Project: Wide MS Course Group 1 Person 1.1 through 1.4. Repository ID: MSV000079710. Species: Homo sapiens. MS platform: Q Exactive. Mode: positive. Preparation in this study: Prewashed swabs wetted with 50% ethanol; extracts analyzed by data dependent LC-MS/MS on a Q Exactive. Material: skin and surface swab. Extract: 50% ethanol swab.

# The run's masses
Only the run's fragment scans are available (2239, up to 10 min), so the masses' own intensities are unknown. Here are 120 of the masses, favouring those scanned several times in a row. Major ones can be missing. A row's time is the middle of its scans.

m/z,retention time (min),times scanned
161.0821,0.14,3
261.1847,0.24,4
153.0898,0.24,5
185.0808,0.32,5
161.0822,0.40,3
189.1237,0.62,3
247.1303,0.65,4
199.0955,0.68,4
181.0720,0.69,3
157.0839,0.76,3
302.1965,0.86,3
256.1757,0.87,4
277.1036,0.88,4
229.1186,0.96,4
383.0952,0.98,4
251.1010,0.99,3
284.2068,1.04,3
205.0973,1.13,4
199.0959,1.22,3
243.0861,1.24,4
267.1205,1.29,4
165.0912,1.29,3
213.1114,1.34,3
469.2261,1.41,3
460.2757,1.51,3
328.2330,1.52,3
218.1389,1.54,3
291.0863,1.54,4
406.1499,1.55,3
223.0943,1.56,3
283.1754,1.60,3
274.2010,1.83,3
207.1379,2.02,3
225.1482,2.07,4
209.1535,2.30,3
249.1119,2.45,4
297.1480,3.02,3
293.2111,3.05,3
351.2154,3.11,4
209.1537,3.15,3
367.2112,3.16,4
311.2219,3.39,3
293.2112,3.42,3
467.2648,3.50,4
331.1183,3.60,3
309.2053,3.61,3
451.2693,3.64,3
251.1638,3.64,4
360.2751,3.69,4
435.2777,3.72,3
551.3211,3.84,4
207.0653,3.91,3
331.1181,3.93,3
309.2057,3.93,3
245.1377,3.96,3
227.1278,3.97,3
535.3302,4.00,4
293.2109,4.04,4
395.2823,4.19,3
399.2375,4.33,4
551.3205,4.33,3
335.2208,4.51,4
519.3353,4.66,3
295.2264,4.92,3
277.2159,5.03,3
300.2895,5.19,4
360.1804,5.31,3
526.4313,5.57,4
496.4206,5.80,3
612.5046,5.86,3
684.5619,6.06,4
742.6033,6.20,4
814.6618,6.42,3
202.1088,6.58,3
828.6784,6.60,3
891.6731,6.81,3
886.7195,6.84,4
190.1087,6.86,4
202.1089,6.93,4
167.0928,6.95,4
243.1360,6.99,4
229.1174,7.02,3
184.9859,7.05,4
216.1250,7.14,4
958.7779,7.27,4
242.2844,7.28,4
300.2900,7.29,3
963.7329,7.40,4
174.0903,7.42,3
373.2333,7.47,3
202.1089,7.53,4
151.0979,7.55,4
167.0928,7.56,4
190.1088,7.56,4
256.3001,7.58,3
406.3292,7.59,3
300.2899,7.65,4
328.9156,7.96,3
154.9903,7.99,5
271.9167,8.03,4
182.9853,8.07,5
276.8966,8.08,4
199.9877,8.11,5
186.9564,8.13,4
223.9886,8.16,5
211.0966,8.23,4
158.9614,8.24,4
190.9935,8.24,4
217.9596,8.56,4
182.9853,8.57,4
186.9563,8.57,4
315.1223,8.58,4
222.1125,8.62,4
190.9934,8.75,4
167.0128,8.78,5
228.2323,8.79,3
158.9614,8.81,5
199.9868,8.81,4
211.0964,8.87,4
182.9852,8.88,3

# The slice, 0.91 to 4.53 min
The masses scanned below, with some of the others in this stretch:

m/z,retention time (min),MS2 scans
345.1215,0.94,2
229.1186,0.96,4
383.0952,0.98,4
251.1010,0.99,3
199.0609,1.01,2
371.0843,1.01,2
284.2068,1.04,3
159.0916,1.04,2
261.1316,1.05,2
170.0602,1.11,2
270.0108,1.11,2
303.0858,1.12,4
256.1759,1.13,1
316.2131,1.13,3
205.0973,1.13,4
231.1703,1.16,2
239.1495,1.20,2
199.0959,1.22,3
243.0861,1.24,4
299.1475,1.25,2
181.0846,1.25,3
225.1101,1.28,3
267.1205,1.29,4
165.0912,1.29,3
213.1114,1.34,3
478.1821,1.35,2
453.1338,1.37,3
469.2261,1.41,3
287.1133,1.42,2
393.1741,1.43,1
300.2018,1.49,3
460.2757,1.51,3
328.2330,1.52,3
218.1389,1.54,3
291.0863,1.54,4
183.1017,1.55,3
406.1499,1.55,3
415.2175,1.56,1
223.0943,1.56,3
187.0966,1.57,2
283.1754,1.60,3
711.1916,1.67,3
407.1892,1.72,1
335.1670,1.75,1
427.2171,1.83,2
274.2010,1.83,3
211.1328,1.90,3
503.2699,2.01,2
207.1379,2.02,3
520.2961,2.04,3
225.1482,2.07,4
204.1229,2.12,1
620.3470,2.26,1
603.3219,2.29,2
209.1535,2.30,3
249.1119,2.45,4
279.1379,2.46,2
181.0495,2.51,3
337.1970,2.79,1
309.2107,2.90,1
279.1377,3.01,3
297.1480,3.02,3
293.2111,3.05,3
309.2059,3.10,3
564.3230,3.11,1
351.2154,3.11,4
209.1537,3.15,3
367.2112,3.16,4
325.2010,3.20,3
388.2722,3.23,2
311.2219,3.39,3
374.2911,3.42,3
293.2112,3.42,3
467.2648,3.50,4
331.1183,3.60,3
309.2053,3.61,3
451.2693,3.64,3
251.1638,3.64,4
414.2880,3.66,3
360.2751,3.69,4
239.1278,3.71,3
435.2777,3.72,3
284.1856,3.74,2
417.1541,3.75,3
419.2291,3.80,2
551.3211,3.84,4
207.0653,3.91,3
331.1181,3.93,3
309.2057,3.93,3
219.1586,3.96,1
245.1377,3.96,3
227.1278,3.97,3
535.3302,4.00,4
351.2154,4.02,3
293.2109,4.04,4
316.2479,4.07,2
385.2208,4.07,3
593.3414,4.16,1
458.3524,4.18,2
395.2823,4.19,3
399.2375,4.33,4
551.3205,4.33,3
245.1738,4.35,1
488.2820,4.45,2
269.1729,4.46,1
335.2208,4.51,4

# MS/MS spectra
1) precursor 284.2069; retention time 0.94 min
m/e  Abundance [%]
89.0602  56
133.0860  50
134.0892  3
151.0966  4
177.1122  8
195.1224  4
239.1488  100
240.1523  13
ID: [M+NH4]+ of C12H26O6; best candidate, uncertain: 3,6,9,12,15-Pentaoxaheptadecan-1-ol, CCOCCOCCOCCOCCOCCO. Confidence 0.55.
Structure candidates for C12H26O6 [M+NH4]+, most likely first:
3,6,9,12,15-Pentaoxaheptadecan-1-ol, CCOCCOCCOCCOCCOCCO 0.55
none of these 0.45
Fragment ions:
239.1488 C10H23O6+ (loss of C2H7N)
151.0966 C6H15O4+
133.0860 C6H13O3+
89.0602 C4H9O2+

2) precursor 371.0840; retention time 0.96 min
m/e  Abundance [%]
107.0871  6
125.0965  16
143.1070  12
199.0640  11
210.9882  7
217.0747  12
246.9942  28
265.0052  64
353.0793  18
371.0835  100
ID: Fragments with one fitting formula: 143.1070 C8H15O2+, 125.0965 C8H13O+.

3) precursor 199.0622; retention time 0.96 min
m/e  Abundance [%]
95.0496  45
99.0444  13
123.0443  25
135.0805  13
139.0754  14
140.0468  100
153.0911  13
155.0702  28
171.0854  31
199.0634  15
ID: Fragments with one fitting formula: 135.0805 C9H11O+, 123.0443 C7H7O2+, 99.0444 C5H7O2+, 95.0496 C6H7O+.

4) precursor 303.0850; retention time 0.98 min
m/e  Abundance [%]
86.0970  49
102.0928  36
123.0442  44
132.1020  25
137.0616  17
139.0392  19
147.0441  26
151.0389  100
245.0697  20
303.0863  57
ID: Fragments with one fitting formula: 139.0392 C7H7O3+, 132.1020 C6H14NO2+, 123.0442 C7H7O2+, 86.0970 C5H12N+. Often a marker: 86.0970 (leucine or isoleucine immonium); isomers are possible.

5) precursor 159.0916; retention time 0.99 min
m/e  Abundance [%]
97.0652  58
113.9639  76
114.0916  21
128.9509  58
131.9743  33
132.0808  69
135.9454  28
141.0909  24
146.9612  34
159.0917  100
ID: Likely formula C10H10N2 ([M+H]+, ion C10H11N2+). Some main peaks are unassigned, so the spectrum may be mixed.

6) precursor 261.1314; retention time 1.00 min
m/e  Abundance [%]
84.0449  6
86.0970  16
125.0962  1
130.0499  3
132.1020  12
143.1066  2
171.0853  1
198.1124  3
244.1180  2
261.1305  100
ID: Fragments with one fitting formula: 132.1020 C6H14NO2+, 125.0962 C8H13O+, 86.0970 C5H12N+, 84.0449 C4H6NO+. Often a marker: 86.0970 (leucine or isoleucine immonium), 84.0449 (glutamate or glutamine fragment); isomers are possible.

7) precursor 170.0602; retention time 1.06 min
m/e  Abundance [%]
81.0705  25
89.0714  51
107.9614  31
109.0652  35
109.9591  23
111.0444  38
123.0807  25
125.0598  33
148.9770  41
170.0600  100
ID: Ion formula C11H8NO+; adduct and structure open. This ion alone may not settle the call. Some main peaks are unassigned, so the spectrum may be mixed.

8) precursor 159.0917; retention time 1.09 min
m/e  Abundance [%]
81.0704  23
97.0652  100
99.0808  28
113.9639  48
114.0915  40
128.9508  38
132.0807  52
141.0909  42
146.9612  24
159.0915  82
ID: Ion formula C10H11N2+; adduct and structure open. A better scan would help confirm this. Some main peaks are unassigned, so the spectrum may be mixed.

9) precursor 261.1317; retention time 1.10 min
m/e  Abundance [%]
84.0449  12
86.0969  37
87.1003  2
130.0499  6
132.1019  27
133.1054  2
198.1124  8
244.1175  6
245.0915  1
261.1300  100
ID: Fragments with one fitting formula: 132.1019 C6H14NO2+, 86.0969 C5H12N+, 84.0449 C4H6NO+. Often a marker: 86.0969 (leucine or isoleucine immonium), 84.0449 (glutamate or glutamine fragment); isomers are possible.

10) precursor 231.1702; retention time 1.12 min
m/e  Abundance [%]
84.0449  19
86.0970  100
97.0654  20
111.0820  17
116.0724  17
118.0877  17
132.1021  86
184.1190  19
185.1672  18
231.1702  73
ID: Likely formula C11H22N2O3 ([M+H]+, ion C11H23N2O3+). A better scan would help confirm this. Confidence 0.77.
Fragment ions:
231.1702 precursor
132.1021 C6H14NO2+ (loss of C5H9NO)
97.0654 C6H9O+
86.0970 C5H12N+
84.0449 C4H6NO+

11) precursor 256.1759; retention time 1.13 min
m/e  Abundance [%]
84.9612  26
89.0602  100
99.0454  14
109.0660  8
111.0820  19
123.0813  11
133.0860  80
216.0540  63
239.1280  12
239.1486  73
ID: [M+NH4]+ of C10H22O6; best candidate, uncertain: pentaethylene glycol, OCCOCCOCCOCCOCCO. Confidence 0.51.
Structure candidates for C10H22O6 [M+NH4]+, most likely first:
pentaethylene glycol, OCCOCCOCCOCCOCCO 0.51
none of these 0.49
Fragment ions:
239.1486 C10H23O6+ (loss of NH3)
133.0860 C6H13O3+
123.0813 C8H11O+
89.0602 C4H9O2+

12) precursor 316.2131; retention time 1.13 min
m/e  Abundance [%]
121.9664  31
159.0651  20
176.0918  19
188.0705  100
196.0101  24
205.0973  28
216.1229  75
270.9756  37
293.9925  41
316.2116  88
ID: Ion formula probably C16H30NO5+. A better scan would help confirm this. Some main peaks are unassigned, so the spectrum may be mixed.

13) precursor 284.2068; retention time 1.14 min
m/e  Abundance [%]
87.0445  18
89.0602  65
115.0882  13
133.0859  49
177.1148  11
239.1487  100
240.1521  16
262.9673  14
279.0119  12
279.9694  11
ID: Likely formula C12H26O6 ([M+NH4]+, ion C12H30NO6+). A better scan would help confirm this. Confidence 0.80.
Structure candidates for C12H26O6 [M+NH4]+, most likely first:
3,6,9,12,15-Pentaoxaheptadecan-1-ol, CCOCCOCCOCCOCCOCCO 0.25
none of these 0.75
Fragment ions:
239.1487 C10H23O6+ (loss of C2H7N)
133.0859 C6H13O3+
89.0602 C4H9O2+
87.0445 C4H7O2+

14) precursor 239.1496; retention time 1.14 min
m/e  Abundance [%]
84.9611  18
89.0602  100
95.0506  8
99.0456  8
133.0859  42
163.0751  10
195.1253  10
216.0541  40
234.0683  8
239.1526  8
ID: Appears at about the same time as scan 11, and the two masses fit one molecule, C10H22O6, as [M+NH4]+ there and [M+H]+ here. [M+H]+ of C10H22O6; best candidate, uncertain: pentaethylene glycol, OCCOCCOCCOCCOCCO. Confidence 0.53.
Structure candidates for C10H22O6 [M+H]+, most likely first:
pentaethylene glycol, OCCOCCOCCOCCOCCO 0.53
none of these 0.47
Fragment ions:
133.0859 C6H13O3+
89.0602 C4H9O2+

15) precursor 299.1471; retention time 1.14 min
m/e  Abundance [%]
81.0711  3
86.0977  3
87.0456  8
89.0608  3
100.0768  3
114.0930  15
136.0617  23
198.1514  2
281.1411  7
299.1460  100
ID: Unknown.

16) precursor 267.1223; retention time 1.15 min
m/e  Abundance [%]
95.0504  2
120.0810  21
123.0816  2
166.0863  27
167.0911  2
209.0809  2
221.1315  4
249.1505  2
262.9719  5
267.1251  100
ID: Fragments with one fitting formula: 120.0810 C8H10N+. Often a marker: 120.0810 (phenylalanine immonium); isomers are possible.

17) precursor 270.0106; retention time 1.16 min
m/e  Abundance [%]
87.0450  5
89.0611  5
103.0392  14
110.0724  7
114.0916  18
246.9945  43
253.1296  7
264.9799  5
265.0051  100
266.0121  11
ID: Unknown.

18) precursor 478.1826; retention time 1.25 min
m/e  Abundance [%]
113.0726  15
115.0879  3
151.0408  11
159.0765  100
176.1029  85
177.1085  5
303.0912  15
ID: Tentative formulas, best first: C23H32N3O4S2+, score 0.11. Fragments with one fitting formula: 159.0765 C6H11N2O3+.

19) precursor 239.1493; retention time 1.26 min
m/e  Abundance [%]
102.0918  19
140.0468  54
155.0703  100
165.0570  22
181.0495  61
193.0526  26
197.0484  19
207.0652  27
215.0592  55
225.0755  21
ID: Appears at about the same time as scan 11, and the two masses fit one molecule, C10H22O6, as [M+NH4]+ there and [M+H]+ here. The ion is then C10H23O6+.

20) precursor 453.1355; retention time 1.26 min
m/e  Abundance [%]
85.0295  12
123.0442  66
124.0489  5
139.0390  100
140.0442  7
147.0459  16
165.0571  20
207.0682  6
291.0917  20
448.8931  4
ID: Fragments with one fitting formula: 139.0390 C7H7O3+, 123.0442 C7H7O2+.

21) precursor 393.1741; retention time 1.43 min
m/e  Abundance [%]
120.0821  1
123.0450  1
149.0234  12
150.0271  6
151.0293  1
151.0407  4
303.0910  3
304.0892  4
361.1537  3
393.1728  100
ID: Fragments with one fitting formula: 123.0450 C7H7O2+.

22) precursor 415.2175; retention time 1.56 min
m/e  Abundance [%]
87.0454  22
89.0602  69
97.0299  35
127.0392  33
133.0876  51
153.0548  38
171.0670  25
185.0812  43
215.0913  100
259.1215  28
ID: Fragments with one fitting formula: 153.0548 C8H9O3+, 127.0392 C6H7O3+, 89.0602 C4H9O2+. Often a marker: 89.0602 (polyethylene glycol unit); isomers are possible.

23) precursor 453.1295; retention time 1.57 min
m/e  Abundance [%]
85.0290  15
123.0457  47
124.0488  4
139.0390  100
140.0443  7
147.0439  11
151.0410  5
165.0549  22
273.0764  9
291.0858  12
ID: Fragments with one fitting formula: 139.0390 C7H7O3+, 85.0290 C4H5O2+.

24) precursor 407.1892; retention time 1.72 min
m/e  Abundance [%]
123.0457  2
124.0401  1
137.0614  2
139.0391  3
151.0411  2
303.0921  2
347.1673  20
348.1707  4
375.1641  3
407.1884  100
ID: Precursor loses CH4O to 375.1641, C2H4O2 to 347.1673. Fragments with one fitting formula: 139.0391 C7H7O3+, 124.0401 C6H6NO2+.

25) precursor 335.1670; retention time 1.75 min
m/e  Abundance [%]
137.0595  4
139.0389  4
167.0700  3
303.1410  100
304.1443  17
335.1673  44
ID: Tentative formulas, best first: C19H27O3S+, score 0.30. Precursor loses CH4O to 303.1410.

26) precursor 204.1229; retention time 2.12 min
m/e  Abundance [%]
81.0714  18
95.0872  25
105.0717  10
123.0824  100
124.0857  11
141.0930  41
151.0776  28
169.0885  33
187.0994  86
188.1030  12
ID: Ion formula probably C9H18NO4+. This ion alone may not settle the call. Some main peaks are unassigned, so the spectrum may be mixed.

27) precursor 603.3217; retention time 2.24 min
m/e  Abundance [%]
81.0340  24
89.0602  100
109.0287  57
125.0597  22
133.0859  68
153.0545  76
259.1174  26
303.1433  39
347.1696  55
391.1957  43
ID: Fragments with one fitting formula: 125.0597 C7H9O2+, 109.0287 C6H5O2+, 89.0602 C4H9O2+, 81.0340 C5H5O+. Often a marker: 89.0602 (polyethylene glycol unit); isomers are possible.

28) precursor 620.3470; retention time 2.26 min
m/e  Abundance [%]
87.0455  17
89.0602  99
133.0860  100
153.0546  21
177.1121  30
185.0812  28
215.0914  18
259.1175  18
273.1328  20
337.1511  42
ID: Fragments with one fitting formula: 133.0860 C6H13O3+, 89.0602 C4H9O2+. Often a marker: 133.0860 (polyethylene glycol unit), 89.0602 (polyethylene glycol unit); isomers are possible.

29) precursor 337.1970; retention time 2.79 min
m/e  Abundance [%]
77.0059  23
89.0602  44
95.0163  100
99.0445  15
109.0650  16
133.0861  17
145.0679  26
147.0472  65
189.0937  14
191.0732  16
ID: Fragments with one fitting formula: 133.0861 C6H13O3+, 109.0650 C7H9O+, 99.0445 C5H7O2+, 89.0602 C4H9O2+. Often a marker: 133.0861 (polyethylene glycol unit), 89.0602 (polyethylene glycol unit); isomers are possible.

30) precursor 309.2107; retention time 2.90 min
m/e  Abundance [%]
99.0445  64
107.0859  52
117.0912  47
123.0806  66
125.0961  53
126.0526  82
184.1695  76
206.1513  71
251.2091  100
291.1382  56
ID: Fragments with one fitting formula: 117.0912 C6H13O2+, 107.0859 C8H11+, 99.0445 C5H7O2+.

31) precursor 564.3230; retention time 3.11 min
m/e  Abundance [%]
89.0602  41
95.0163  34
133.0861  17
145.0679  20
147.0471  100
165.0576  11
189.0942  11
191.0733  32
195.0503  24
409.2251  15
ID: Fragments with one fitting formula: 133.0861 C6H13O3+, 89.0602 C4H9O2+. Often a marker: 133.0861 (polyethylene glycol unit), 89.0602 (polyethylene glycol unit); isomers are possible.

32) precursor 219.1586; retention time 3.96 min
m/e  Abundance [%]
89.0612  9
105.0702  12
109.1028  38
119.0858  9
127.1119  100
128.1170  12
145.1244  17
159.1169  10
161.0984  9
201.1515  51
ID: Ion formula C11H23O4+; adduct and structure open. This ion alone may not settle the call.

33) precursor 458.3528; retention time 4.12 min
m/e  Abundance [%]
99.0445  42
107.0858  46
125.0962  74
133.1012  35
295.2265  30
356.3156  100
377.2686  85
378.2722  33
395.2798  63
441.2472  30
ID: Fragments with one fitting formula: 133.1012 C10H13+, 125.0962 C8H13O+, 107.0858 C8H11+, 99.0445 C5H7O2+.

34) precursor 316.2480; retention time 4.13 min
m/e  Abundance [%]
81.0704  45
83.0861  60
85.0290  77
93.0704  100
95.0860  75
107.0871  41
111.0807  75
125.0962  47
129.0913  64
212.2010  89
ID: Ion formula C17H34NO4+; adduct and structure open. A better scan would help confirm this. Confidence 0.98.
Fragment ions:
212.2010 C13H26NO+
129.0913 C7H13O2+
125.0962 C8H13O+
111.0807 C7H11O+
95.0860 C7H11+
93.0704 C7H9+
85.0290 C4H5O2+
83.0861 C6H11+
81.0704 C6H9+

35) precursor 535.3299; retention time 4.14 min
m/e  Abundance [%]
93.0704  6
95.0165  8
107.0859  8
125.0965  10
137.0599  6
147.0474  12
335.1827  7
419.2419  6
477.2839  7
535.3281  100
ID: Fragments with one fitting formula: 125.0965 C8H13O+, 107.0859 C8H11+, 93.0704 C7H9+.

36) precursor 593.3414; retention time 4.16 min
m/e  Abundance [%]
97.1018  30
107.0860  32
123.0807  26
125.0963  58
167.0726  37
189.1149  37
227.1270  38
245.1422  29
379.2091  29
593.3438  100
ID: Fragments with one fitting formula: 125.0963 C8H13O+, 123.0807 C8H11O+, 107.0860 C8H11+, 97.1018 C7H13+.

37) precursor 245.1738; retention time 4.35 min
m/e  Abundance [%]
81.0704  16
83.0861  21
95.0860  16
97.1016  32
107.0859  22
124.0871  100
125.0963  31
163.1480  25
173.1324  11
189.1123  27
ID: Tentatively Brassylic acid, O=C(O)CCCCCCCCCCCC(=O)O or a related isomer (C13H24O4, [M+H]+). Confidence 0.50.
Fragment ions:
189.1123 C9H17O4+ (loss of C4H8)
173.1324 C13H17+
163.1480 C12H19+
125.0963 C8H13O+
107.0859 C8H11+
97.1016 C7H13+
95.0860 C7H11+
83.0861 C6H11+
81.0704 C6H9+

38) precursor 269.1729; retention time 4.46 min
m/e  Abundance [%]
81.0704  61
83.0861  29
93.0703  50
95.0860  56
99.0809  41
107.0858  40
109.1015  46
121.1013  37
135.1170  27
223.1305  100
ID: Precursor loses C2H6O to 223.1305. Fragments with one fitting formula: 121.1013 C9H13+, 99.0809 C6H11O+, 83.0861 C6H11+.

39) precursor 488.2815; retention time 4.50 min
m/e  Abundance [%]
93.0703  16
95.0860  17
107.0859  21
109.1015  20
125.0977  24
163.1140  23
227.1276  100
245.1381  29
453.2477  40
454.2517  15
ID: Fragments with one fitting formula: 109.1015 C8H13+, 107.0859 C8H11+, 95.0860 C7H11+, 93.0703 C7H9+.

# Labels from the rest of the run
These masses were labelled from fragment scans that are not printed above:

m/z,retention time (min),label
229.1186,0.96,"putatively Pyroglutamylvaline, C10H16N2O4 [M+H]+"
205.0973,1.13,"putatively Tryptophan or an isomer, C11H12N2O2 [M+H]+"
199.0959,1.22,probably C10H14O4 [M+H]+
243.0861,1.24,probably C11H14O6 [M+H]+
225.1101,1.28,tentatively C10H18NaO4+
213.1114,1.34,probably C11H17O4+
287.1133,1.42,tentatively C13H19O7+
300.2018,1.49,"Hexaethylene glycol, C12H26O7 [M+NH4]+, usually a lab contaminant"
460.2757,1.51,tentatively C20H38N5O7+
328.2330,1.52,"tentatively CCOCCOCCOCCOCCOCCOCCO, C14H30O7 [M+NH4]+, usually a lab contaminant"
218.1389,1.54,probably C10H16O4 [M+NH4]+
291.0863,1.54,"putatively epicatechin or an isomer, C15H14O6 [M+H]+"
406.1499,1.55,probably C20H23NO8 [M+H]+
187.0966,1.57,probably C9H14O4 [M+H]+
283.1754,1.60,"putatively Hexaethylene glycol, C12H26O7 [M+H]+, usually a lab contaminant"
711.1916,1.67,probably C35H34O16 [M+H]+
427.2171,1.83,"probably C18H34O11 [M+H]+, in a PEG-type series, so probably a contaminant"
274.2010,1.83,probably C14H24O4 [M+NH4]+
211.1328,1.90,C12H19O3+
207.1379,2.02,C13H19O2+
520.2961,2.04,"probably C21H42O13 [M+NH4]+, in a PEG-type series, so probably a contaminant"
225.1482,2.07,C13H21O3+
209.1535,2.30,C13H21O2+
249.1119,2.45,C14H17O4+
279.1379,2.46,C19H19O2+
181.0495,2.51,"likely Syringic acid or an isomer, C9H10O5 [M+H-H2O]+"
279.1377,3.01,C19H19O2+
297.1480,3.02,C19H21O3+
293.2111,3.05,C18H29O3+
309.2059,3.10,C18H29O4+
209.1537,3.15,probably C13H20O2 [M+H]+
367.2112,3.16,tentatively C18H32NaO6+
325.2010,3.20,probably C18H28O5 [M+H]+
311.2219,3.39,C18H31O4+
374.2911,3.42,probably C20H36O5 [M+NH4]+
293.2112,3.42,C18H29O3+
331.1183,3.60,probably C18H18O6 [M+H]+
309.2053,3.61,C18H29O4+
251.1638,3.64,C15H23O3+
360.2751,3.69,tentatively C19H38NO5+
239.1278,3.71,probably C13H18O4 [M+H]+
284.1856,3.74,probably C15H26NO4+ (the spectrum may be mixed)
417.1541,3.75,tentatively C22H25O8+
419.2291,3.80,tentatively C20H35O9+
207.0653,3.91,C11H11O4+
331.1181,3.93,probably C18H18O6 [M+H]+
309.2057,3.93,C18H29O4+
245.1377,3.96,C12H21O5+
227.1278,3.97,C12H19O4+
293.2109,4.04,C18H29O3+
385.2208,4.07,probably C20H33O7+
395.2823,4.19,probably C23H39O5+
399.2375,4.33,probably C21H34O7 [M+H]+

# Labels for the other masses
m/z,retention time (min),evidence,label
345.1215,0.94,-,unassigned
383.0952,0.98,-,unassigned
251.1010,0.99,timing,probably [M+Na]+ of the molecule that gives 229.1186 (putatively Pyroglutamylvaline)
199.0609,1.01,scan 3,unassigned
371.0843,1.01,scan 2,unassigned
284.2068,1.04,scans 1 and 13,"tentatively 3,6,9,12,15-Pentaoxaheptadecan-1-ol, C12H26O6 [M+NH4]+, usually a lab contaminant"
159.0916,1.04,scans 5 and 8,probably C10H10N2 [M+H]+ (the spectrum may be mixed)
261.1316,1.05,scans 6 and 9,unassigned
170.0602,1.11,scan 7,probably C11H8NO+ (the spectrum may be mixed)
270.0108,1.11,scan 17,unassigned
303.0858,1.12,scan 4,unassigned
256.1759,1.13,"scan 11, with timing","probably [M+NH4]+ of the molecule that gives 239.1495 (tentatively pentaethylene glycol), usually a lab contaminant"
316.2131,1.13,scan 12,tentatively C16H30NO5+ (the spectrum may be mixed)
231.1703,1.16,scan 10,probably C11H22N2O3 [M+H]+
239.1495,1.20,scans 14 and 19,"tentatively pentaethylene glycol, C10H22O6 [M+H]+, usually a lab contaminant"
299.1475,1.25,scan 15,unassigned
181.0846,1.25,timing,probably [M+H-H2O]+ of the molecule that gives 199.0959 (C10H14O4)
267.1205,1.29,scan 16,unassigned
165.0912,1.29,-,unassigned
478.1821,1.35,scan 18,unassigned
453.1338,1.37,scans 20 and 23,unassigned
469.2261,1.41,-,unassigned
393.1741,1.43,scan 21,unassigned
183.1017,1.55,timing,probably [M+H-H2O]+ of the molecule that gives 218.1389 (C10H16O4)
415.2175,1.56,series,"probably an ethoxylated polymer, in a series 44.026 Da apart in neutral mass"
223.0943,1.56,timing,probably [M+Na]+ of the molecule that gives 218.1389 (C10H16O4)
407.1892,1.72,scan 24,unassigned
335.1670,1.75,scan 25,unassigned
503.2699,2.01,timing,"probably [M+H]+ of the molecule that gives 520.2961 (C21H42O13), in a PEG-type series, so probably a contaminant"
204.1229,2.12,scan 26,tentatively C9H18NO4+ (the spectrum may be mixed)
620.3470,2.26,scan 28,unassigned
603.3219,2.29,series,"probably an ethoxylated polymer, in a series 44.026 Da apart in neutral mass"
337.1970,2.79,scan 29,unassigned
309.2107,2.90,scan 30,unassigned
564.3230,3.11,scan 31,unassigned
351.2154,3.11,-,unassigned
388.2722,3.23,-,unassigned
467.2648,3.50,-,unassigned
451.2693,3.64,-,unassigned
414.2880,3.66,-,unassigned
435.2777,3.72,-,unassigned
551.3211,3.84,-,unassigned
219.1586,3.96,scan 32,probably C11H23O4+
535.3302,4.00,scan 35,unassigned
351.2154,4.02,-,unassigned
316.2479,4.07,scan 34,probably C17H34NO4+
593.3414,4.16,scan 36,unassigned
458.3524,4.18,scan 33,unassigned
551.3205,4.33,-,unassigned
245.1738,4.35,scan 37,"tentatively Brassylic acid or an isomer, C13H24O4 [M+H]+, usually a lab contaminant"
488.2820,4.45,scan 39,unassigned
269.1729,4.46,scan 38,unassigned
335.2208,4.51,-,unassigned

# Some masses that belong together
- At 0.96 min, 2 masses probably come from one molecule, putatively Pyroglutamylvaline (C10H16N2O4): 229.1186 [M+H]+ and 251.1010 [M+Na]+.
- At 1.20 min, 2 masses probably come from one molecule, tentatively pentaethylene glycol (C10H22O6), usually a lab contaminant: 239.1495 [M+H]+ and 256.1759 [M+NH4]+.
- At 1.22 min, 2 masses probably come from one molecule, C10H14O4: 199.0959 [M+H]+ and 181.0846 [M+H-H2O]+.
- At 1.54 min, 3 masses probably come from one molecule, C10H16O4: 218.1389 [M+NH4]+, 223.0943 [M+Na]+ and 183.1017 [M+H-H2O]+.
- At 2.04 min, 2 masses probably come from one molecule, C21H42O13, in a PEG-type series, so probably a contaminant: 520.2961 [M+NH4]+ and 503.2699 [M+H]+.